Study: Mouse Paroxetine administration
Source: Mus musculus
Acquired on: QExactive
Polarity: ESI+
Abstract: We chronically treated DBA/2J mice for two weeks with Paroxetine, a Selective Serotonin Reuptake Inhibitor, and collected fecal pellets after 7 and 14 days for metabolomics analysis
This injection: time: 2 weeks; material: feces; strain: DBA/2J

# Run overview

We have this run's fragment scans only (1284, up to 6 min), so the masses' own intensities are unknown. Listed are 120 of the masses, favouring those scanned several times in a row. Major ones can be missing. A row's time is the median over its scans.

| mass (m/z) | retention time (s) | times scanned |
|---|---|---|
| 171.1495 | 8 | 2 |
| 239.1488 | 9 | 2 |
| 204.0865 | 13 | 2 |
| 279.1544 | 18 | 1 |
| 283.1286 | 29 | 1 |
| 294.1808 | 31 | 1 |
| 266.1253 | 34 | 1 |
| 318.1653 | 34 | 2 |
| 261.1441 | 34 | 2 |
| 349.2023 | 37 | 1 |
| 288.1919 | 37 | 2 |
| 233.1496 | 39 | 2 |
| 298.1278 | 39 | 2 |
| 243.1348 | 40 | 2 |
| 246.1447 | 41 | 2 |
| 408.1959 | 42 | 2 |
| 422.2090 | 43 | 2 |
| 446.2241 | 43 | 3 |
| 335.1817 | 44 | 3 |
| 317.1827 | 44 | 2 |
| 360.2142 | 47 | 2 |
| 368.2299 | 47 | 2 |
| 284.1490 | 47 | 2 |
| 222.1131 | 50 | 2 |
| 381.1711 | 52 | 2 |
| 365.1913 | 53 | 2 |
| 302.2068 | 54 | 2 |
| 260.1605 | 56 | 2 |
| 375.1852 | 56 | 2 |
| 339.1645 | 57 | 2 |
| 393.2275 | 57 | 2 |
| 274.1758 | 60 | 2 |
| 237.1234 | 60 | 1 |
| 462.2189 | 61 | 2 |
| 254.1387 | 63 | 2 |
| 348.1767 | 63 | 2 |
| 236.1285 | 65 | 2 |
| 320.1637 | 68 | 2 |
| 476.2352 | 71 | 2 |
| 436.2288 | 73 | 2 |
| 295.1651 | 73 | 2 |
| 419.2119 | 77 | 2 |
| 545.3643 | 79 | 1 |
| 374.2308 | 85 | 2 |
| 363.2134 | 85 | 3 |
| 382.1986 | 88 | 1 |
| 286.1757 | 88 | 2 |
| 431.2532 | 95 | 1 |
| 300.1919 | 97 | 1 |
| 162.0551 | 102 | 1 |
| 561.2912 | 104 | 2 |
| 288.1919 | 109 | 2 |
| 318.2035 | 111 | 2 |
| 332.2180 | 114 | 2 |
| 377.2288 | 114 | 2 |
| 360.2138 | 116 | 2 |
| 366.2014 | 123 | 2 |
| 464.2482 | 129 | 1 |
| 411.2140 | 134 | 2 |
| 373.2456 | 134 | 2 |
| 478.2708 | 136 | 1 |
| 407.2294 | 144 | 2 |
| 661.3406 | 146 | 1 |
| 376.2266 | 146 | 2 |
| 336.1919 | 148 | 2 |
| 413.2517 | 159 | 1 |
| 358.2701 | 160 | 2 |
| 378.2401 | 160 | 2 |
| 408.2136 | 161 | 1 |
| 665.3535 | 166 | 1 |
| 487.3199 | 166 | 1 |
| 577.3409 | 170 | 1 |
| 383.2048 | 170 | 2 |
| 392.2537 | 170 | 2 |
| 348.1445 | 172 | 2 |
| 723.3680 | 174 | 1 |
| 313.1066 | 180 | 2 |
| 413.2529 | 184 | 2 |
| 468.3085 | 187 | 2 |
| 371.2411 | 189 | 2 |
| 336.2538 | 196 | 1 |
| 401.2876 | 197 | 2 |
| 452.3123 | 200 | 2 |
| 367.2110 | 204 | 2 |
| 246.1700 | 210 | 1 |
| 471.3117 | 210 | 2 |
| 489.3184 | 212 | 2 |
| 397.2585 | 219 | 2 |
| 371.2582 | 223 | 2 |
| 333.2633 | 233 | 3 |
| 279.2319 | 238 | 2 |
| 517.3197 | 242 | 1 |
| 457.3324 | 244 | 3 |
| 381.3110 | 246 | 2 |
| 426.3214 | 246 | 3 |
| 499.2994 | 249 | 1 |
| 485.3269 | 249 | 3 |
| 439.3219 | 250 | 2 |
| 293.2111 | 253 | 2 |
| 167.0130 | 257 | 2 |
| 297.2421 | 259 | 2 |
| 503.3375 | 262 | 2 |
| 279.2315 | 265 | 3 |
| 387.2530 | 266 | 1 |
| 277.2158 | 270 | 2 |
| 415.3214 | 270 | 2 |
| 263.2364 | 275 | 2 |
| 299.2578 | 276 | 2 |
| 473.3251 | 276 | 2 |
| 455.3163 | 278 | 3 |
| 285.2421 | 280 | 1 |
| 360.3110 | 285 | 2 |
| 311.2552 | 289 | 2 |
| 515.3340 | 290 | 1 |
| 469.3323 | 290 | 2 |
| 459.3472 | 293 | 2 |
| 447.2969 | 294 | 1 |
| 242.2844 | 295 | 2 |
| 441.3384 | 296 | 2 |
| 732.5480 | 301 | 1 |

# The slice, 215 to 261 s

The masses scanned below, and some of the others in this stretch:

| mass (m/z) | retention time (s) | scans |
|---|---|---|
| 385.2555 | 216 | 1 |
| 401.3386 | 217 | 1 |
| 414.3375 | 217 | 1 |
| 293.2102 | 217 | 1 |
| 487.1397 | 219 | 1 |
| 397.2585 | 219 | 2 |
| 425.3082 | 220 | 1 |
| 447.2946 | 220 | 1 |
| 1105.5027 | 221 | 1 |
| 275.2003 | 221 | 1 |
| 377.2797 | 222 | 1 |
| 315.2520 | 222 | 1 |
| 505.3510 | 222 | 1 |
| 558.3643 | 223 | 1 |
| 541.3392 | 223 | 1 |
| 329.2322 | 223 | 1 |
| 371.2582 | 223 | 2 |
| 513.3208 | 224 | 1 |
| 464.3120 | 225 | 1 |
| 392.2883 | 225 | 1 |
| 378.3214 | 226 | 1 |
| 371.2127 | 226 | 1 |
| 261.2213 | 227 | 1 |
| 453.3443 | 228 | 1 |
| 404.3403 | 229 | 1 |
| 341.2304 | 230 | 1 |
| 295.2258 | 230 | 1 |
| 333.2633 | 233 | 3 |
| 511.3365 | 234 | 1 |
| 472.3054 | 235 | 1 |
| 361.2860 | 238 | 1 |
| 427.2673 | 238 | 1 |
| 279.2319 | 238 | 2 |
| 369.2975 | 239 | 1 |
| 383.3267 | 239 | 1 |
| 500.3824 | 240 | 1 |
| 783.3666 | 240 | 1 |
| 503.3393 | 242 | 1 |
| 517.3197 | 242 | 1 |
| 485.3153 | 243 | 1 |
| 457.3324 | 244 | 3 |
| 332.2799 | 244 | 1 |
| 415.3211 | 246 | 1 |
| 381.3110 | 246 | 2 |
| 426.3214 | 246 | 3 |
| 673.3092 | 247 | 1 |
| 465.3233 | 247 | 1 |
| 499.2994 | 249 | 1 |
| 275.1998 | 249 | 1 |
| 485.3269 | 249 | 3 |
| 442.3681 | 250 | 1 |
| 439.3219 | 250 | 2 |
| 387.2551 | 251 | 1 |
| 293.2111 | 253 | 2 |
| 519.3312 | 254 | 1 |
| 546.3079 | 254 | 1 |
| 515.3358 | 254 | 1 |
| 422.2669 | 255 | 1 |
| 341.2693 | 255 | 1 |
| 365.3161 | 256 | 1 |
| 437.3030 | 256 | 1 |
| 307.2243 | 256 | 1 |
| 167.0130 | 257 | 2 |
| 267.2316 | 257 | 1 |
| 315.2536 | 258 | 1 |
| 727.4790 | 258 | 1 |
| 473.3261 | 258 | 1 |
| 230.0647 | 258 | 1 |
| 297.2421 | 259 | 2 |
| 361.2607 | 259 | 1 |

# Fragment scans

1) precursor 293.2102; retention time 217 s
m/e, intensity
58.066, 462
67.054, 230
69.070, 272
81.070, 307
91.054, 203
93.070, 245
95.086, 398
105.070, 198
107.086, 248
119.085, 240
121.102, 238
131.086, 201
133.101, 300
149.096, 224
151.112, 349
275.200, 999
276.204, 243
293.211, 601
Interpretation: Composition C18H29O3+; not identified further. Confidence 1.00.
Fragment ions:
- m/z 293.211 C18H29O3+ precursor
- m/z 275.200 C18H27O2+ (loss of H2O)
- m/z 151.112 C10H15O+ (loss of C8H14O2)
- m/z 149.096 C10H13O+ (loss of C8H16O2)
- m/z 133.101 C10H13+ (loss of C8H16O3)
- m/z 131.086 C10H11+ (loss of C8H18O3)
- m/z 121.102 C9H13+ (loss of C9H16O3)
- m/z 119.085 C9H11+ (loss of C9H18O3)
- m/z 107.086 C8H11+ (loss of C10H18O3)
- m/z 105.070 C8H9+ (loss of C10H20O3)
- m/z 95.086 C7H11+ (loss of C11H18O3)
- m/z 93.070 C7H9+
- m/z 91.054 C7H7+
- m/z 81.070 C6H9+
- m/z 69.070 C5H9+
- m/z 67.054 C5H7+

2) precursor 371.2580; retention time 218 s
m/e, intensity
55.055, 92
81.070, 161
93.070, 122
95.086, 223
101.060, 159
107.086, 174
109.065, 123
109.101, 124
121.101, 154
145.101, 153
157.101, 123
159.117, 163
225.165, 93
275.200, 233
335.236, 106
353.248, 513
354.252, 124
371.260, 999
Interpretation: Composition C24H35O3+; not identified further. Confidence 1.00. Class: Steroids and steroid derivatives.
Fragment ions:
- m/z 371.260 C24H35O3+ precursor
- m/z 353.248 C24H33O2+ (loss of H2O)
- m/z 335.236 C24H31O+ (loss of 2 H2O)
- m/z 275.200 C18H27O2+ (loss of C6H8O)
- m/z 225.165 C17H21+ (loss of C7H14O3)
- m/z 159.117 C12H15+
- m/z 157.101 C12H13+
- m/z 145.101 C11H13+
- m/z 121.101 C9H13+
- m/z 109.101 C8H13+
- m/z 109.065 C7H9O+
- m/z 107.086 C8H11+
- m/z 101.060 C5H9O2+
- m/z 95.086 C7H11+
- m/z 93.070 C7H9+
- m/z 81.070 C6H9+
- m/z 55.055 C4H7+

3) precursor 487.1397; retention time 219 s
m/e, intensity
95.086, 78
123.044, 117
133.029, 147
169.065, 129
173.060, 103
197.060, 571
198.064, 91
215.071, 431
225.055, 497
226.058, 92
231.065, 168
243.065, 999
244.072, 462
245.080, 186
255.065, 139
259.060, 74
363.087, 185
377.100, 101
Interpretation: [M+H]+ of C28H22O8; a weak lead is cassigarol E, Oc1cc(O)cc(C=Cc2ccc3c(c2)OC(c2ccc(O)c(O)c2)C(c2cc(O)cc(O)c2)O3)c1 or something close to it. Confidence 0.51.
Possible structures for C28H22O8 [M+H]+ (probability):
- 19% cassigarol E, Oc1cc(O)cc(C=Cc2ccc3c(c2)OC(c2ccc(O)c(O)c2)C(c2cc(O)cc(O)c2)O3)c1
- 10% Maackin, Oc1cc(O)cc(C=Cc2ccc3c(c2)OC(c2cc(O)cc(O)c2)C(c2ccc(O)c(O)c2)O3)c1
- 71% not listed
Fragment ions:
- m/z 377.100 C22H17O6+ (loss of C6H6O2)
- m/z 363.087 C21H15O6+ (loss of C7H8O2)
- m/z 259.060 C14H11O5+
- m/z 255.065 C15H11O4+
- m/z 245.080 C14H13O4+
- m/z 244.072 C14H12O4+•
- m/z 243.065 C14H11O4+
- m/z 231.065 C13H11O4+
- m/z 225.055 C14H9O3+
- m/z 215.071 C13H11O3+
- m/z 197.060 C13H9O2+
- m/z 173.060 C11H9O2+
- m/z 169.065 C12H9O+
- m/z 133.029 C8H5O2+
- m/z 123.044 C7H7O2+
- m/z 95.086 C7H11+

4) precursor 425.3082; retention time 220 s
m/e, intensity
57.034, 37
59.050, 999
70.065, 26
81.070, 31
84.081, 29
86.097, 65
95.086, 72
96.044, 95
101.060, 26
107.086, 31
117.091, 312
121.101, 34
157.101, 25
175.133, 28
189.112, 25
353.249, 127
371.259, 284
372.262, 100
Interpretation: [M+H]+ of C21H44O8, probably PPG (7), CC(O)COC(C)COC(C)COC(C)COC(C)COC(C)COC(C)CO. Confidence 0.73.
Possible structures for C21H44O8 [M+H]+ (probability):
- 73% PPG (7), CC(O)COC(C)COC(C)COC(C)COC(C)COC(C)COC(C)CO
- 27% not listed
Fragment ions:
- m/z 117.091 C6H13O2+
- m/z 95.086 C7H11+
- m/z 59.050 C3H7O+

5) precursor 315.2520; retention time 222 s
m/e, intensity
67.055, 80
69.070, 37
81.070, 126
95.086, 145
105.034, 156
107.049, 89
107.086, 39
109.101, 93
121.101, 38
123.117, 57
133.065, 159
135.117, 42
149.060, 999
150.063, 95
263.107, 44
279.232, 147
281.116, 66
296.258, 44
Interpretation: Best ion formula, uncertain: C18H35O4+.

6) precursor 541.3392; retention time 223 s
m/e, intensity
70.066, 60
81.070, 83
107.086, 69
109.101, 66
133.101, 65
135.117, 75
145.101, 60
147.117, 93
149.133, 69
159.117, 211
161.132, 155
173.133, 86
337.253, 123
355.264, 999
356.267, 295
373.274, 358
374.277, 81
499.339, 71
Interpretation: Likely formula C29H48O9 ([M+H]+, ion C29H49O9+). Some main peaks are unassigned, so the spectrum may be mixed.

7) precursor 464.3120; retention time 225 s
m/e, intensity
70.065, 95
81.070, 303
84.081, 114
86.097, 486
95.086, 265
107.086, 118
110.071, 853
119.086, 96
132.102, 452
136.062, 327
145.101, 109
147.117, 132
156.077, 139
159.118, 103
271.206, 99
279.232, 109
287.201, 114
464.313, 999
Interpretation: Best ion formula, uncertain: C25H42N3O5+. Confidence 0.55.
Fragment ions:
- m/z 464.313 C25H42N3O5+ precursor
- m/z 287.201 C19H27O2+ (loss of C6H15N3O3)
- m/z 279.232 C18H31O2+ (loss of C7H11N3O3)
- m/z 271.206 C19H27O+ (loss of C6H15N3O4)
- m/z 159.118 C12H15+
- m/z 156.077 C6H10N3O2+
- m/z 147.117 C11H15+
- m/z 145.101 C11H13+
- m/z 132.102 C6H14NO2+
- m/z 119.086 C9H11+
- m/z 110.071 C5H8N3+
- m/z 107.086 C8H11+
- m/z 95.086 C7H11+
- m/z 86.097 C5H12N+
- m/z 84.081 C5H10N+
- m/z 81.070 C6H9+
- m/z 70.065 C4H8N+

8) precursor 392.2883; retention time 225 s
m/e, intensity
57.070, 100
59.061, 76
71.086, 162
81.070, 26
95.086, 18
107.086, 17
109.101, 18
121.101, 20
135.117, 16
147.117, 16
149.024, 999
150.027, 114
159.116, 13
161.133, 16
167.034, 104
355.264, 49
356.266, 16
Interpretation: Likely formula C24H38O4 ([M+H]+, ion C24H39O4+). What was isolated is the M+1 isotope of that ion. Confidence 0.80.

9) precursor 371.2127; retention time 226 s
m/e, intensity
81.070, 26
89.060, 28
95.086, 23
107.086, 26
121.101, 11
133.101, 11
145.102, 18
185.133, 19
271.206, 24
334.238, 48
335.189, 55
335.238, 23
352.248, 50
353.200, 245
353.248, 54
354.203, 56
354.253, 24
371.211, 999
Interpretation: Fragments with one fitting formula: 145.102 C11H13+, 107.086 C8H11+, 95.086 C7H11+, 89.060 C4H9O2+, 81.070 C6H9+.

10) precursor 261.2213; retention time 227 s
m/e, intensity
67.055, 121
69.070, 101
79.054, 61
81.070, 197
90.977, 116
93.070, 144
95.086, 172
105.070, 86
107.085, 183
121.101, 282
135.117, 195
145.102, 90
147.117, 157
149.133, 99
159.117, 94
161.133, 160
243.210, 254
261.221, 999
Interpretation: Formula only (level 4): ion C18H29O+; adduct uncertain.
Fragment ions:
- m/z 261.221 C18H29O+ precursor
- m/z 243.210 C18H27+ (loss of H2O)
- m/z 161.133 C12H17+ (loss of C6H12O)
- m/z 159.117 C12H15+ (loss of C6H14O)
- m/z 149.133 C11H17+ (loss of C7H12O)
- m/z 147.117 C11H15+ (loss of C7H14O)
- m/z 145.102 C11H13+ (loss of C7H16O)
- m/z 135.117 C10H15+ (loss of C8H14O)
- m/z 121.101 C9H13+ (loss of C9H16O)
- m/z 107.085 C8H11+ (loss of C10H18O)
- m/z 105.070 C8H9+ (loss of C10H20O)
- m/z 95.086 C7H11+ (loss of C11H18O)
- m/z 93.070 C7H9+ (loss of C11H20O)
- m/z 81.070 C6H9+ (loss of C12H20O)
- m/z 79.054 C6H7+ (loss of C12H22O)
- m/z 69.070 C5H9+ (loss of C13H20O)
- m/z 67.055 C5H7+ (loss of C13H22O)

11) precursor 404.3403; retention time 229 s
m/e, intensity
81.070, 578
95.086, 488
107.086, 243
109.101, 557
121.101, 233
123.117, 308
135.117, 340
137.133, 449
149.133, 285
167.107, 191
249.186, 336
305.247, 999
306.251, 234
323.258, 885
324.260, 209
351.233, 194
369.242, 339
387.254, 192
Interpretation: Fragments with one fitting formula: 149.133 C11H17+, 137.133 C10H17+, 135.117 C10H15+, 123.117 C9H15+, 121.101 C9H13+, 109.101 C8H13+, 107.086 C8H11+, 95.086 C7H11+, 81.070 C6H9+.

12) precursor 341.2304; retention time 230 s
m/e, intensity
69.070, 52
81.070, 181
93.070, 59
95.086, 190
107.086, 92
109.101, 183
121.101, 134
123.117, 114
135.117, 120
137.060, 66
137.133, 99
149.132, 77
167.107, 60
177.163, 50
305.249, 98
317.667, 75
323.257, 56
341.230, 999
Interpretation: Fragments with one fitting formula: 149.132 C11H17+, 137.133 C10H17+, 135.117 C10H15+, 123.117 C9H15+, 121.101 C9H13+, 109.101 C8H13+, 107.086 C8H11+, 95.086 C7H11+, 93.070 C7H9+, 81.070 C6H9+, 69.070 C5H9+. Candidate ion formulas, none certain: C19H33O5+, score 0.15.

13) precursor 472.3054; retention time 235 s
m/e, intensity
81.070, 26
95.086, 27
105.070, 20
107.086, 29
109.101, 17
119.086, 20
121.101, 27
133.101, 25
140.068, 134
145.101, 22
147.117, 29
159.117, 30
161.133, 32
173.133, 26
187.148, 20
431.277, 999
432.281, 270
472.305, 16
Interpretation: Candidate ion formulas, none certain: C28H42NO5+, score 0.36.

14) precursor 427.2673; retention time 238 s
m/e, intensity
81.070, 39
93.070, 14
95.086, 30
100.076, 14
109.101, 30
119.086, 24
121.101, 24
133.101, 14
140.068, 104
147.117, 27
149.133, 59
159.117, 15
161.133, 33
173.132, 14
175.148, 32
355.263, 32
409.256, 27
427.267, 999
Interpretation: Mass differences fit H2O to 409.256. Fragments with one fitting formula: 173.132 C13H17+, 161.133 C12H17+, 159.117 C12H15+, 149.133 C11H17+, 147.117 C11H15+, 133.101 C10H13+, 121.101 C9H13+, 119.086 C9H11+, 109.101 C8H13+, 95.086 C7H11+, 93.070 C7H9+, 81.070 C6H9+.

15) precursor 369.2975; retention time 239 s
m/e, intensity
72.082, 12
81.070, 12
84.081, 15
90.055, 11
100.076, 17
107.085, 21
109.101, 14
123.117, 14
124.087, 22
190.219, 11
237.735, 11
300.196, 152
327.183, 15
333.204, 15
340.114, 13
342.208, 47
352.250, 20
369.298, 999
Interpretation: Fragments with one fitting formula: 123.117 C9H15+, 109.101 C8H13+, 107.085 C8H11+, 90.055 C3H8NO2+, 84.081 C5H10N+, 81.070 C6H9+, 72.082 C4H10N+.

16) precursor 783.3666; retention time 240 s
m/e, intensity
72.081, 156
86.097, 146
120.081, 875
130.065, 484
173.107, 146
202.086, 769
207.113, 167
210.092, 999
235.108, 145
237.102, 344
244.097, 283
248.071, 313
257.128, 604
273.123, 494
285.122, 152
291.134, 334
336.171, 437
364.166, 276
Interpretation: Fragments with one fitting formula: 173.107 C11H13N2+, 130.065 C9H8N+, 86.097 C5H12N+, 72.081 C4H10N+. Commonly read as 130.065 (indole methylene), though other structures fit.

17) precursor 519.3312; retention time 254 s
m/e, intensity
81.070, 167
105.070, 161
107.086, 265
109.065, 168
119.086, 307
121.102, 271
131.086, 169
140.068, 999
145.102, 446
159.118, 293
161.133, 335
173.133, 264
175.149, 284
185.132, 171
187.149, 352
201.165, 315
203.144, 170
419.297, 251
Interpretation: Best ion formula, uncertain: C30H47O7+. Confidence 0.50.
Fragment ions:
- m/z 419.297 C29H39O2+
- m/z 203.144 C14H19O+
- m/z 201.165 C15H21+
- m/z 187.149 C14H19+
- m/z 185.132 C14H17+
- m/z 175.149 C13H19+
- m/z 173.133 C13H17+
- m/z 161.133 C12H17+
- m/z 159.118 C12H15+
- m/z 145.102 C11H13+
- m/z 131.086 C10H11+
- m/z 121.102 C9H13+
- m/z 119.086 C9H11+
- m/z 109.065 C7H9O+
- m/z 107.086 C8H11+
- m/z 105.070 C8H9+
- m/z 81.070 C6H9+

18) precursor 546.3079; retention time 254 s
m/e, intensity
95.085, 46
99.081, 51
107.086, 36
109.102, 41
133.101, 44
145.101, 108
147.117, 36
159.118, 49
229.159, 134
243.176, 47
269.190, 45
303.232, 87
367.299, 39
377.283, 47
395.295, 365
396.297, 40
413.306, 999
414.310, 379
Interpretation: Best ion formula, uncertain: C27H48NO8S+.

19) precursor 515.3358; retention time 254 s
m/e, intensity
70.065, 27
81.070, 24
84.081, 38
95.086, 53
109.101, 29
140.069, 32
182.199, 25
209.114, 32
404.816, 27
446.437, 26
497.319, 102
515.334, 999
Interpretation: Fragments with one fitting formula: 109.101 C8H13+, 95.086 C7H11+, 84.081 C5H10N+, 81.070 C6H9+, 70.065 C4H8N+. Commonly read as 84.081 (lysine or pipecolate immonium), 70.065 (proline immonium), though other structures fit.

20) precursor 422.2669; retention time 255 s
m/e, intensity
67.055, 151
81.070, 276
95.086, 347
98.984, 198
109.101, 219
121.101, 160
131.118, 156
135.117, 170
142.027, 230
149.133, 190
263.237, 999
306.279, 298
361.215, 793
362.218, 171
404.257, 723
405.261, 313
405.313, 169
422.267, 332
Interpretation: Mass differences fit H2O to 404.257. Fragments with one fitting formula: 149.133 C11H17+, 135.117 C10H15+, 121.101 C9H13+, 109.101 C8H13+, 95.086 C7H11+, 81.070 C6H9+, 67.055 C5H7+. Candidate ion formulas, none certain: C22H36N3O5+, score 0.15.

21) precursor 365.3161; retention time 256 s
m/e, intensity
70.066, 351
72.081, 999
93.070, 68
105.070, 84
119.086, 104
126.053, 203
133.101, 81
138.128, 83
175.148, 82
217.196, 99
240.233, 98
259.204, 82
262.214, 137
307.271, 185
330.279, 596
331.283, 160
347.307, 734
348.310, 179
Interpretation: Tentatively the lipid FA 18:3;O amide of putrescine (C22H40N2O2, [M+H]+). Confidence 0.81.
Fragment ions:
- m/z 347.307 C22H39N2O+ (loss of H2O)
- m/z 330.279 C22H36NO+ (loss of H2O + NH3)
- m/z 240.233 C15H30NO+ (loss of C7H11NO)
- m/z 217.196 C16H25+ (loss of C6H16N2O2)
- m/z 175.148 C13H19+ (loss of C9H22N2O2)
- m/z 138.128 C9H16N+
- m/z 133.101 C10H13+
- m/z 119.086 C9H11+
- m/z 105.070 C8H9+
- m/z 93.070 C7H9+
- m/z 72.081 C4H10N+
- m/z 70.066 C4H8N+

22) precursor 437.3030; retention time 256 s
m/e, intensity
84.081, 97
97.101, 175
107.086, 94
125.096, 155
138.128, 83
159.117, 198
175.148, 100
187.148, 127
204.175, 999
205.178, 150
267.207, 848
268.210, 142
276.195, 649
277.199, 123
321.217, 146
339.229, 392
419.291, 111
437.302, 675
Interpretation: Best ion formula, uncertain: C24H41N2O5+. Confidence 0.64.
Fragment ions:
- m/z 437.302 C24H41N2O5+ precursor
- m/z 419.291 C24H39N2O4+ (loss of H2O)
- m/z 339.229 C18H31N2O4+ (loss of C6H10O)
- m/z 321.217 C18H29N2O3+ (loss of C6H12O2)
- m/z 276.195 C17H26NO2+ (loss of C7H15NO3)
- m/z 267.207 C15H27N2O2+ (loss of C9H14O3)
- m/z 204.175 C14H22N+
- m/z 187.148 C14H19+
- m/z 175.148 C13H19+
- m/z 159.117 C12H15+
- m/z 138.128 C9H16N+
- m/z 125.096 C8H13O+
- m/z 107.086 C8H11+
- m/z 97.101 C7H13+
- m/z 84.081 C5H10N+

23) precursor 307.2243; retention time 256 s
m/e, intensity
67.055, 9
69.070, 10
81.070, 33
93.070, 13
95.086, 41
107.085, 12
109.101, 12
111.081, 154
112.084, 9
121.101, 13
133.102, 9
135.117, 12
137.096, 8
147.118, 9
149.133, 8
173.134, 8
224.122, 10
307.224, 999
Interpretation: Fragments with one fitting formula: 109.101 C8H13+, 107.085 C8H11+, 95.086 C7H11+, 93.070 C7H9+, 81.070 C6H9+, 69.070 C5H9+, 67.055 C5H7+.

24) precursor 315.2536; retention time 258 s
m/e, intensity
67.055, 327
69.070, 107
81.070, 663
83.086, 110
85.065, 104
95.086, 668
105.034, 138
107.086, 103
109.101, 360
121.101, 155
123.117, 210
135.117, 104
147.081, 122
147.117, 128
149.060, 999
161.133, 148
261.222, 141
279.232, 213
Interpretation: Likely formula C18H34O4 ([M+H]+, ion C18H35O4+). Confidence 0.76. Class: Fatty Acyls.
Fragment ions:
- m/z 279.232 C18H31O2+ (loss of 2 H2O)
- m/z 261.222 C18H29O+ (loss of 3 H2O)
- m/z 161.133 C12H17+
- m/z 147.117 C11H15+
- m/z 147.081 C10H11O+
- m/z 135.117 C10H15+
- m/z 123.117 C9H15+ (loss of C9H20O4)
- m/z 121.101 C9H13+
- m/z 109.101 C8H13+
- m/z 107.086 C8H11+
- m/z 105.034 C7H5O+
- m/z 95.086 C7H11+
- m/z 85.065 C5H9O+
- m/z 83.086 C6H11+
- m/z 81.070 C6H9+
- m/z 69.070 C5H9+
- m/z 67.055 C5H7+

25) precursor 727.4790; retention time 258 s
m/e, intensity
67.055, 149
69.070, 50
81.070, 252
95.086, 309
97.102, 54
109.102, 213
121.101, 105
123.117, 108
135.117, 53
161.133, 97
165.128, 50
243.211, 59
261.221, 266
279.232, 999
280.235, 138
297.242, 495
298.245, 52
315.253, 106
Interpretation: Fragments with one fitting formula: 165.128 C11H17O+, 161.133 C12H17+, 135.117 C10H15+, 123.117 C9H15+, 121.101 C9H13+, 109.102 C8H13+, 97.102 C7H13+, 95.086 C7H11+, 81.070 C6H9+, 69.070 C5H9+, 67.055 C5H7+. Candidate ion formulas, none certain: C43H67O9+, score 0.18.

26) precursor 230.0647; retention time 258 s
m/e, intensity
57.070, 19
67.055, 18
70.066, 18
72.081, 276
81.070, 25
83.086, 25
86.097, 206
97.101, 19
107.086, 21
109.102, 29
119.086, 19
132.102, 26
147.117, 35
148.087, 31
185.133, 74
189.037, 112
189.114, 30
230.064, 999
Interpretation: Fragments with one fitting formula: 72.081 C4H10N+, 70.066 C4H8N+, 67.055 C5H7+, 57.070 C4H9+. Candidate ion formulas, none certain: C13H12NOS+, score 0.12.

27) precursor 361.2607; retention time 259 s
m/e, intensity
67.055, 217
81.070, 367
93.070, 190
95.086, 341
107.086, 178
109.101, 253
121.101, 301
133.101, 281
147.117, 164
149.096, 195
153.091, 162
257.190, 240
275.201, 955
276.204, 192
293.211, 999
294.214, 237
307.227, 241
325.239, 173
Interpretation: Tentatively the lipid FA 18:1;O4 methyl ester (C19H36O6, [M+H]+). Confidence 0.58.
Fragment ions:
- m/z 325.239 C19H33O4+ (loss of 2 H2O)
- m/z 307.227 C19H31O3+ (loss of 3 H2O)
- m/z 293.211 C18H29O3+
- m/z 275.201 C18H27O2+
- m/z 257.190 C18H25O+
- m/z 153.091 C9H13O2+
- m/z 149.096 C10H13O+
- m/z 147.117 C11H15+
- m/z 133.101 C10H13+
- m/z 121.101 C9H13+
- m/z 109.101 C8H13+
- m/z 107.086 C8H11+
- m/z 95.086 C7H11+
- m/z 93.070 C7H9+
- m/z 81.070 C6H9+
- m/z 67.055 C5H7+

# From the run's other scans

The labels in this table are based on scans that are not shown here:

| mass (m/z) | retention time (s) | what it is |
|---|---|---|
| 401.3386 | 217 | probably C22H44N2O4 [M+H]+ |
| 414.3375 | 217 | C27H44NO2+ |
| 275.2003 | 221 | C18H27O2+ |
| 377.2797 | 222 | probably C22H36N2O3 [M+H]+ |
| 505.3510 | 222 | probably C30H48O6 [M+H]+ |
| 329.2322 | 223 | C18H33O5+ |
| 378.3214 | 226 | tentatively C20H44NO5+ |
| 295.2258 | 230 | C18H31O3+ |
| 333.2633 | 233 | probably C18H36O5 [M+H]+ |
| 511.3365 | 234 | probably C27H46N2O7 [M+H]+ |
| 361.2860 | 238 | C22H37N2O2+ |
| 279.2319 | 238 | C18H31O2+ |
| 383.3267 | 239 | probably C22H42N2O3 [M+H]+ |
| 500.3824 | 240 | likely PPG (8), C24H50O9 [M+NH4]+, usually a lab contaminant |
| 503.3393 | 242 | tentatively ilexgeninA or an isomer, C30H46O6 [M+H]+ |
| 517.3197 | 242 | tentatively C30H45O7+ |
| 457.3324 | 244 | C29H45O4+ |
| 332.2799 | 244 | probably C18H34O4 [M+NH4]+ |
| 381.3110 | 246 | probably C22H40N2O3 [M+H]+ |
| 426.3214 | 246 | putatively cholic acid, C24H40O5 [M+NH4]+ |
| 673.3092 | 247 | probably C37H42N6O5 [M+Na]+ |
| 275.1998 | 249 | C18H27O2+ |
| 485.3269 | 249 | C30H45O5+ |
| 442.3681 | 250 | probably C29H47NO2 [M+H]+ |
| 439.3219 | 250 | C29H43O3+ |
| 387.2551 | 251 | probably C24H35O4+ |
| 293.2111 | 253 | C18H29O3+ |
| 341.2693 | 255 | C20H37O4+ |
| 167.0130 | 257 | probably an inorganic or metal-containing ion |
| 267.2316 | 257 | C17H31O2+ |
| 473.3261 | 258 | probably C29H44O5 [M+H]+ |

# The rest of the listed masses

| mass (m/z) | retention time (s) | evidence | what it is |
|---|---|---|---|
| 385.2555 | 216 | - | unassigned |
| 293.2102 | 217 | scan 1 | C18H29O3+ |
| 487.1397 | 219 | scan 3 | tentatively cassigarol E or an isomer, C28H22O8 [M+H]+ |
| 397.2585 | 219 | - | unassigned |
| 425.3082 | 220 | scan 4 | likely PPG (7), C21H44O8 [M+H]+, usually a lab contaminant |
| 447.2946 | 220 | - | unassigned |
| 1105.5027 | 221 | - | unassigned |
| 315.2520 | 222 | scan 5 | tentatively C18H35O4+ |
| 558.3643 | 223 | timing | probably [M+NH4]+ of the molecule that gives 541.3392 (C29H48O9) |
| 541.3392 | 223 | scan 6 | probably C29H48O9 [M+H]+ (the spectrum may be mixed) |
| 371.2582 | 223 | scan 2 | C24H35O3+ |
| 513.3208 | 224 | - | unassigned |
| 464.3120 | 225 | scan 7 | tentatively C25H42N3O5+ |
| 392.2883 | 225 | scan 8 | perhaps an isotope peak of C24H39O4+ |
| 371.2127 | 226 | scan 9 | unassigned |
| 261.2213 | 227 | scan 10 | C18H29O+ |
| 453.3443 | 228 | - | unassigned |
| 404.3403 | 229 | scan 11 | unassigned |
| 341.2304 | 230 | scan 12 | unassigned |
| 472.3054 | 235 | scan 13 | unassigned |
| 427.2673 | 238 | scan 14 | unassigned |
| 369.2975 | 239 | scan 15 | unassigned |
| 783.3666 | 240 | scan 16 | unassigned |
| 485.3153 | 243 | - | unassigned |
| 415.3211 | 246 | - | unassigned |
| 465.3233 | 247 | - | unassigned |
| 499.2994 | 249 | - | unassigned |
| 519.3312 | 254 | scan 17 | tentatively C30H47O7+ |
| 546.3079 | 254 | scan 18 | tentatively C27H48NO8S+ |
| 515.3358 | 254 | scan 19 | unassigned |
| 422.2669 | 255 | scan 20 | unassigned |
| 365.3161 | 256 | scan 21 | tentatively FA 18:3;O amide of putrescine, C22H40N2O2 [M+H]+ |
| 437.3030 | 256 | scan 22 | tentatively C24H41N2O5+ |
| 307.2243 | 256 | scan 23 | unassigned |
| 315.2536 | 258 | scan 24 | probably C18H34O4 [M+H]+ |
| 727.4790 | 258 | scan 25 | unassigned |
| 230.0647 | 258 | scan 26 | unassigned |
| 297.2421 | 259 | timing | probably [M+H-H2O]+ of the molecule that gives 315.2536 (C18H34O4) |
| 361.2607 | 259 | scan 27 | tentatively FA 18:1;O4 methyl ester, C19H36O6 [M+H]+ |

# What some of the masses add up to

- At 223 s, 2 masses probably come from one molecule, C29H48O9: 541.3392 [M+H]+ and 558.3643 [M+NH4]+.
- At 258 s, 2 masses probably come from one molecule, C18H34O4: 315.2536 [M+H]+ and 297.2421 [M+H-H2O]+.